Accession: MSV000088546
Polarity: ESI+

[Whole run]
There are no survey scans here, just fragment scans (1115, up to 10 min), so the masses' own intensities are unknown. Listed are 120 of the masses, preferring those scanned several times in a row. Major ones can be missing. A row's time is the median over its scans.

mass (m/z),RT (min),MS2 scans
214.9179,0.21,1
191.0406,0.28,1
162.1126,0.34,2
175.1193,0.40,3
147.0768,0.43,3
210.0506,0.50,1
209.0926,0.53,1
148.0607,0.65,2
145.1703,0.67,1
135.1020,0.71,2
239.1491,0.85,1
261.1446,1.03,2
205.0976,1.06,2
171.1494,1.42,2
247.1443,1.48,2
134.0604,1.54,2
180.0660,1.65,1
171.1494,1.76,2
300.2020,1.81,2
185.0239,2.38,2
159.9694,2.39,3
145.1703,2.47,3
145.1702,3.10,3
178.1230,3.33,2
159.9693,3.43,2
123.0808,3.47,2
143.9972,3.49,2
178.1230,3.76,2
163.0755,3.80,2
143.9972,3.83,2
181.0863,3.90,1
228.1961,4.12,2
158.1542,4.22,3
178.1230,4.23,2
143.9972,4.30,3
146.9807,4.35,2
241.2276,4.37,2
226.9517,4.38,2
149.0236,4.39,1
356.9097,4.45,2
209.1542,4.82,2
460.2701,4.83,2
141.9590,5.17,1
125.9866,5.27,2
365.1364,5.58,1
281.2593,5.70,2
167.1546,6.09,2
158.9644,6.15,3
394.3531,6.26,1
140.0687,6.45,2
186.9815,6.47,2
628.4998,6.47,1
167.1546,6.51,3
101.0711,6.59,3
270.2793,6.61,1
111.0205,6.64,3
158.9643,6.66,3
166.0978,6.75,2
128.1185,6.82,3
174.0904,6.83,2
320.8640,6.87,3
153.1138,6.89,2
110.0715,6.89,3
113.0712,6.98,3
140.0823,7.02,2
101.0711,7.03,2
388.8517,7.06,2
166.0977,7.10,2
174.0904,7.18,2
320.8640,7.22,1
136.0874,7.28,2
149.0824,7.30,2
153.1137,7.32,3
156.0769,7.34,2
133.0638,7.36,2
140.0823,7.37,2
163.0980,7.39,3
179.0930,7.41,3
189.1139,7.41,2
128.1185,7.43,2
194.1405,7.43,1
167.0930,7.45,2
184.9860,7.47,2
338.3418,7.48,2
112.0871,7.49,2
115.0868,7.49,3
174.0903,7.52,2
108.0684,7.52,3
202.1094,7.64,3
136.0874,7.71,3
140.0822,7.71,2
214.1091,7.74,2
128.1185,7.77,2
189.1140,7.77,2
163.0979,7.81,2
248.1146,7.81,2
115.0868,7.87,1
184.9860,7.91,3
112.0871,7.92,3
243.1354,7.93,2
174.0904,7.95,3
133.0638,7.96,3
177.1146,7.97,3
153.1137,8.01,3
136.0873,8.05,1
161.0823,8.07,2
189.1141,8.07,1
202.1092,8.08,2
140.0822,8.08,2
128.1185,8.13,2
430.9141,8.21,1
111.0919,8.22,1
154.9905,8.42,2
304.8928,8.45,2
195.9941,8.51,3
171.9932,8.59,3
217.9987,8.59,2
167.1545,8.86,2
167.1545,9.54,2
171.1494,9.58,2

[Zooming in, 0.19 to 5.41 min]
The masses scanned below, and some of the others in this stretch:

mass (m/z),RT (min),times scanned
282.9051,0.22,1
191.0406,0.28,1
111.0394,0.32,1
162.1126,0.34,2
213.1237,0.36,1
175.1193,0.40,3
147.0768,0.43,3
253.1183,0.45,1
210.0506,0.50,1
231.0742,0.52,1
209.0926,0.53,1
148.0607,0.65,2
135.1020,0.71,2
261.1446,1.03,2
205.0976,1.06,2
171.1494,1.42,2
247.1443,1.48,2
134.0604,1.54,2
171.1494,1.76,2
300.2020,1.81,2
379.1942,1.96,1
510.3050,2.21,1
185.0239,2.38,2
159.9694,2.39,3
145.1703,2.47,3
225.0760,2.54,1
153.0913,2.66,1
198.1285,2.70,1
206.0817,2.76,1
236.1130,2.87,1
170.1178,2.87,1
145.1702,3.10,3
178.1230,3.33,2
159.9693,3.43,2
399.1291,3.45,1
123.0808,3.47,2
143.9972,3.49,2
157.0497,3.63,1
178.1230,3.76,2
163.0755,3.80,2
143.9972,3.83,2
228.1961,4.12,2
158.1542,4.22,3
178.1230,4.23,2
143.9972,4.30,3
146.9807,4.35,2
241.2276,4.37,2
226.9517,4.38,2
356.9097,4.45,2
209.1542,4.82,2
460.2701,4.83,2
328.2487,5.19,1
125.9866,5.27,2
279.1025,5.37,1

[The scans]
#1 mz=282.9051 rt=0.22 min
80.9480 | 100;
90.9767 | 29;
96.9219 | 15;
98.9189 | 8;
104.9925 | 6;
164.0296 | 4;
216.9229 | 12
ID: Likely inorganic or metal-containing ion.

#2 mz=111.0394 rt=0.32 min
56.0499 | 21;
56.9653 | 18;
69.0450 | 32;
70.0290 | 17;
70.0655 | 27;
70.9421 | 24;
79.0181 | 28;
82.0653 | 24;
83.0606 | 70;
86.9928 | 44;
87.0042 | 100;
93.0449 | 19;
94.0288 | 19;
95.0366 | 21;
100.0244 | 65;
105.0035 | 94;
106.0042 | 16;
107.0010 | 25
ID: No confident formula. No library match.

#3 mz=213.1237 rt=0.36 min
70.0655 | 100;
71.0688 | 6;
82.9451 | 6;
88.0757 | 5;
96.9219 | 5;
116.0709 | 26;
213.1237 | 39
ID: Likely formula C10H16N2O3 ([M+H]+, ion C10H17N2O3+). A better scan would help confirm this.
Ranked candidates for C10H16N2O3 [M+H]+: Pro-Pro, O=C(O)C1CCCN1C(=O)C1CCCN1 0.48; other 0.52
Fragment ions: 70.0655: C4H8N+ (loss of C6H9NO3); 88.0757: C4H10NO+ (loss of C6H7NO2); 116.0709: C5H10NO2+ (loss of C5H7NO); 213.1237: C10H17N2O3+ precursor

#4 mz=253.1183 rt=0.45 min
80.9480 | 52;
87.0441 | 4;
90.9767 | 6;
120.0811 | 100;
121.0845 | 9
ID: Likely H-Phe-Ser-OH, NC(Cc1ccccc1)C(=O)NC(CO)C(=O)O or a close isomer (C12H16N2O4, [M+H]+).
Fragment ions: 87.0441: C4H7O2+ (loss of C8H10N2O2); 120.0811: C8H10N+ (loss of C4H7NO4)

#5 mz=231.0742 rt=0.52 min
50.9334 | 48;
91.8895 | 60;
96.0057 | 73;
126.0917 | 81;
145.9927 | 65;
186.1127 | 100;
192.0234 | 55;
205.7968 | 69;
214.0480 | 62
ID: Best ion formula, uncertain: C10H12N2NaO3+.

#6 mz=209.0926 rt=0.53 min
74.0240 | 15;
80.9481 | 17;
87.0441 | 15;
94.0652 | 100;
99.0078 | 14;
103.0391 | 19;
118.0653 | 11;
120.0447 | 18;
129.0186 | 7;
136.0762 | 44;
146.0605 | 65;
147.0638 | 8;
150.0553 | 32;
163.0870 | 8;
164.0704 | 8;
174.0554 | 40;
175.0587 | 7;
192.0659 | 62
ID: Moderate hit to Kynurenine, O=C(O)C(N)CC(=O)c1ccccc1N; C10H12N2O3 as [M+H]+. The formula is firmer than the structure.
Fragment ions: 74.0240: C2H4NO2+ (loss of C8H9NO); 94.0652: C6H8N+ (loss of C4H5NO3); 99.0078: C4H3O3+ (loss of C6H10N2); 118.0653: C8H8N+ (loss of C2H5NO3); 120.0447: C7H6NO+ (loss of C3H7NO2); 136.0762: C8H10NO+ (loss of C2H3NO2); 146.0605: C9H8NO+ (loss of CH5NO2); 150.0553: C8H8NO2+ (loss of C2H5NO); 163.0870: C9H11N2O+ (loss of CH2O2); 164.0704: C9H10NO2+ (loss of CH3NO); 174.0554: C10H8NO2+ (loss of H2O + NH3); 192.0659: C10H10NO3+ (loss of NH3)

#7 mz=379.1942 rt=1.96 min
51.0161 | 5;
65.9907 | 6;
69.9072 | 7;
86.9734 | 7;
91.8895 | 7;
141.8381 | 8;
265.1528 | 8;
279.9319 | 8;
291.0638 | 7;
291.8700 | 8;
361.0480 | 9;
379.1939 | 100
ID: The ion is C15H32NaO9+. Another ion of the same compound would help confirm this.

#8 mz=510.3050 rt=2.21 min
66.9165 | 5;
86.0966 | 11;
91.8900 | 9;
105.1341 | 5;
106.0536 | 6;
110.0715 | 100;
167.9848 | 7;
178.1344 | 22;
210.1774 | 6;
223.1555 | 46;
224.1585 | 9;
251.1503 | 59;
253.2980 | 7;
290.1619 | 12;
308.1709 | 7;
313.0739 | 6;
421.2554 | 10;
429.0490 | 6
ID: [M+H]+ of C23H39N7O6; a weak lead is CC(C)CC(NC(=O)CNC(=O)C(CC(C)C)NC(=O)C(N)Cc1cnc[nH]1)C(=O)NC(C)C(=O)O or something close to it.
Ranked candidates for C23H39N7O6 [M+H]+: CC(C)CC(NC(=O)CNC(=O)C(CC(C)C)NC(=O)C(N)Cc1cnc[nH]1)C(=O)NC(C)C(=O)O 0.32; CCC(C)C(NC(=O)C(N)Cc1cnc[nH]1)C(=O)NCC(=O)NC(CC(C)C)C(=O)NC(C)C(=O)O (in silico) 0.03; other 0.65
Fragment ions: 86.0966: C5H12N+; 110.0715: C5H8N3+; 178.1344: C10H16N3+; 223.1555: C11H19N4O+; 290.1619: C14H20N5O2+; 421.2554: C20H33N6O4+ (loss of C3H7NO2)

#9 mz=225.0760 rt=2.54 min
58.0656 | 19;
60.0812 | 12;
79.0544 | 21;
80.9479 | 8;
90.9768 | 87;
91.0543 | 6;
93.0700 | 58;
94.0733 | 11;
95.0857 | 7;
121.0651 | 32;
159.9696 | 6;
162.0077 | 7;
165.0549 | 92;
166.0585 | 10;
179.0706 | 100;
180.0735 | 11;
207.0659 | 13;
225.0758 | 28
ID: Likely formula C11H12O5 ([M+H]+, ion C11H13O5+).
Fragment ions: 79.0544: C6H7+ (loss of C5H6O5); 91.0543: C7H7+ (loss of C4H6O5); 93.0700: C7H9+ (loss of C4H4O5); 95.0857: C7H11+ (loss of C4H2O5); 121.0651: C8H9O+ (loss of C3H4O4); 165.0549: C9H9O3+ (loss of C2H4O2); 179.0706: C10H11O3+ (loss of CH2O2); 207.0659: C11H11O4+ (loss of H2O); 225.0758: C11H13O5+ precursor

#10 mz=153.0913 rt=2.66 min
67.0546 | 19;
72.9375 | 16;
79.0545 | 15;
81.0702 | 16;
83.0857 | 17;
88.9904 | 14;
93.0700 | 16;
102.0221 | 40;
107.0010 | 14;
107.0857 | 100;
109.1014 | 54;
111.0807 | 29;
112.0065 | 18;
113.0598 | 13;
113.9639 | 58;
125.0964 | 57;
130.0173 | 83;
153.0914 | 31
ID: Likely formula C9H12O2 ([M+H]+, ion C9H13O2+).
Fragment ions: 67.0546: C5H7+ (loss of C4H6O2); 79.0545: C6H7+ (loss of C3H6O2); 81.0702: C6H9+ (loss of C3H4O2); 83.0857: C6H11+ (loss of C3H2O2); 93.0700: C7H9+ (loss of C2H4O2); 107.0857: C8H11+ (loss of CH2O2); 109.1014: C8H13+ (loss of CO2); 111.0807: C7H11O+ (loss of C2H2O); 113.0598: C6H9O2+ (loss of C3H4); 125.0964: C8H13O+ (loss of CO); 153.0914: C9H13O2+ precursor

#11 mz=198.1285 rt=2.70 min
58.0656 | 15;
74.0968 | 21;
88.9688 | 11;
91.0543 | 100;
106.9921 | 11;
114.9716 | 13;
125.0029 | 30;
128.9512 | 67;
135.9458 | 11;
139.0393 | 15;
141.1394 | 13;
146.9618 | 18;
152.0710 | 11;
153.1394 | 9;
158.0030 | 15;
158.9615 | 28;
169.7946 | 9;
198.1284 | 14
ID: Best ion formula, uncertain: C14H16N+. Much of the strong signal is not assigned to this ion.

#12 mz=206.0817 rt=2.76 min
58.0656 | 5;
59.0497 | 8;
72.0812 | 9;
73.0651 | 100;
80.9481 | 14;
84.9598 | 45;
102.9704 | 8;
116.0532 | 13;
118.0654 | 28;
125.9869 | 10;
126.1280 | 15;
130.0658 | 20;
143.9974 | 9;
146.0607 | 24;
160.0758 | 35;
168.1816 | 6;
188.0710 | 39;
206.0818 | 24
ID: [M+H]+ of C11H11NO3, probably Indolelactic acid, O=C(O)C(O)Cc1c[nH]c2ccccc12.

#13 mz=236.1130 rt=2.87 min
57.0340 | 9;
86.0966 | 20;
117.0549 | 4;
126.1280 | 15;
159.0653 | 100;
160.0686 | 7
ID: [M+NH4]+ of C9H14O6, probably triacetin, CC(=O)OCC(COC(C)=O)OC(C)=O.
Ranked candidates for C9H14O6 [M+NH4]+: triacetin, CC(=O)OCC(COC(C)=O)OC(C)=O 0.82; other 0.18
Fragment ions: 57.0340: C3H5O+ (loss of C6H13NO5); 117.0549: C5H9O3+ (loss of C4H9NO3); 159.0653: C7H11O4+ (loss of C2H7NO2)

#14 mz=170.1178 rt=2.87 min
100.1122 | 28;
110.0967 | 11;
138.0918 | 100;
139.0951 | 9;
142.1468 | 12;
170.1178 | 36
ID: Likely formula C9H15NO2 ([M+H]+, ion C9H16NO2+).
Fragment ions: 100.1122: C6H14N+ (loss of C3H2O2); 110.0967: C7H12N+ (loss of C2H4O2); 138.0918: C8H12NO+ (loss of CH4O); 170.1178: C9H16NO2+ precursor

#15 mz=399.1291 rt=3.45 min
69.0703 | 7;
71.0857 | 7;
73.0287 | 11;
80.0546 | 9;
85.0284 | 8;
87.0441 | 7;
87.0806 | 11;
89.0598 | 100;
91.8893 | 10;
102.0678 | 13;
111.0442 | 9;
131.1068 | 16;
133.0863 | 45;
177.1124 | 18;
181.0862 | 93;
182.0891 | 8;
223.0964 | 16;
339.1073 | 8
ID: The ion is C18H23O10+. A better scan would help confirm this.
Fragment ions: 69.0703: C5H9+; 71.0857: C5H11+; 73.0287: C3H5O2+; 85.0284: C4H5O2+; 87.0441: C4H7O2+; 87.0806: C5H11O+; 89.0598: C4H9O2+; 111.0442: C6H7O2+; 131.1068: C7H15O2+; 133.0863: C6H13O3+; 177.1124: C8H17O4+; 181.0862: C10H13O3+; 223.0964: C12H15O4+ (loss of C6H8O6); 339.1073: C16H19O8+ (loss of C2H4O2)

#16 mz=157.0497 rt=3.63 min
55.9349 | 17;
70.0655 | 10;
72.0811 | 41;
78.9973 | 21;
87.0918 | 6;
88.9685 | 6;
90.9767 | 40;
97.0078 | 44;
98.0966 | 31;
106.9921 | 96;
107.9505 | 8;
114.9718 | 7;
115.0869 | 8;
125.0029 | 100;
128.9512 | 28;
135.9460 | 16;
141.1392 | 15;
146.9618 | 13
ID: No confident formula. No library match.

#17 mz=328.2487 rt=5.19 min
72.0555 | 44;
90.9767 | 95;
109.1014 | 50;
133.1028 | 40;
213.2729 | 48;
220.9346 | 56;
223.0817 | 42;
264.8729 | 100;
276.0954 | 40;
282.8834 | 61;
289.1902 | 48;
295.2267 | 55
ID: Best ion formula, uncertain: C18H34NO4+. Much of the strong signal is not assigned to this ion.

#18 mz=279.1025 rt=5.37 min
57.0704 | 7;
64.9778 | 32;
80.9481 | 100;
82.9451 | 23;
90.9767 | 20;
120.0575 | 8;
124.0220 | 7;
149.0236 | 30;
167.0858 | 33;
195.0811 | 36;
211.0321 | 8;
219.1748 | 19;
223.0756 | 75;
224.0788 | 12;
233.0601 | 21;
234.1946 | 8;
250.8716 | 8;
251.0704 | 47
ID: Best ion formula, uncertain: C18H15O3+.
Fragment ions: 149.0236: C8H5O3+ (loss of C10H10); 167.0858: C13H11+ (loss of C5H4O3); 195.0811: C14H11O+ (loss of C4H4O2); 223.0756: C15H11O2+ (loss of C3H4O); 233.0601: C16H9O2+ (loss of C2H6O); 251.0704: C16H11O3+ (loss of C2H4)

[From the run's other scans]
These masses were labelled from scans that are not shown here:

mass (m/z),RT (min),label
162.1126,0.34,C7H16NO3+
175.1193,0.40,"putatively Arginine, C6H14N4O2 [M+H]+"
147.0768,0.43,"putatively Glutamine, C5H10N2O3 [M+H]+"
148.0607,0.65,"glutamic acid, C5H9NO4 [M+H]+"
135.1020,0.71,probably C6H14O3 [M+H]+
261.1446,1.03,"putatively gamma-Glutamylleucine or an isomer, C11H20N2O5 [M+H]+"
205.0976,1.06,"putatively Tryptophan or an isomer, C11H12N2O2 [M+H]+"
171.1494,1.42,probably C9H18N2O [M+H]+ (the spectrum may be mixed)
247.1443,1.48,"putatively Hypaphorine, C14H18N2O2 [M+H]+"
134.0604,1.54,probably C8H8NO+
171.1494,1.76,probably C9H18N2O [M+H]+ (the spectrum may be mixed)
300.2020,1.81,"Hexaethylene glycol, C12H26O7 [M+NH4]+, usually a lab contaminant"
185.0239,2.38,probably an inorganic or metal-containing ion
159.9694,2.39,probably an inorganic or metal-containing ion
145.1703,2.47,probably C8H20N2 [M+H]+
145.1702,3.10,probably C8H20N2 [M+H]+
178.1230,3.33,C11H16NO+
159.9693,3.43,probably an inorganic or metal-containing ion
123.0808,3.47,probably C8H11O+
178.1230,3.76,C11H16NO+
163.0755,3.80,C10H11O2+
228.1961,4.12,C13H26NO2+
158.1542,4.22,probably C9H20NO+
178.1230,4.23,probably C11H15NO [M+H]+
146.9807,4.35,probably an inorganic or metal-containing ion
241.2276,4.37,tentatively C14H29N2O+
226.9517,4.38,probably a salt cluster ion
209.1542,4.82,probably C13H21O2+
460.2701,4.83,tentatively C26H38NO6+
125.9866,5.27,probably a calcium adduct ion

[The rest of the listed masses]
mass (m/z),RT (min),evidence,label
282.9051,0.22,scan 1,probably an inorganic or metal-containing ion
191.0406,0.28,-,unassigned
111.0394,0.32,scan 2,unassigned
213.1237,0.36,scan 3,probably C10H16N2O3 [M+H]+
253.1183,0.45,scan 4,"likely H-Phe-Ser-OH or an isomer, C12H16N2O4 [M+H]+"
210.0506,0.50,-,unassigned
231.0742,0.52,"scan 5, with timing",probably [M+Na]+ of the molecule that gives 209.0926 (tentatively Kynurenine or an isomer)
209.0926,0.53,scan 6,"tentatively Kynurenine or an isomer, C10H12N2O3 [M+H]+"
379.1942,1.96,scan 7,probably C15H32NaO9+
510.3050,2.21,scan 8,"tentatively CC(C)CC(NC(=O)CNC(=O)C(CC(C)C)NC(=O)C(N)Cc1cnc[nH]1)C(=O)NC(C)C(=O)O or an isomer, C23H39N7O6 [M+H]+"
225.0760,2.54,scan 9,probably C11H12O5 [M+H]+
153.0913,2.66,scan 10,probably C9H12O2 [M+H]+
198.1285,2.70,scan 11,tentatively C14H16N+ (the spectrum may be mixed)
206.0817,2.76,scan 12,"likely Indolelactic acid, C11H11NO3 [M+H]+"
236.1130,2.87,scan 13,"likely triacetin, C9H14O6 [M+NH4]+"
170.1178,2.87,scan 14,probably C9H15NO2 [M+H]+
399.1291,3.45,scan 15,probably C18H23O10+
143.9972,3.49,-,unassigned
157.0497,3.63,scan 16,unassigned
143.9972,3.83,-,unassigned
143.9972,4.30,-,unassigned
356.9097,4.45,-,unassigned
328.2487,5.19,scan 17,tentatively C18H34NO4+ (the spectrum may be mixed)
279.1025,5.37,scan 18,tentatively C18H15O3+

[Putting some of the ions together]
- At 0.53 min, 2 masses probably come from one molecule, tentatively Kynurenine or an isomer (C10H12N2O3): 209.0926 [M+H]+ and 231.0742 [M+Na]+.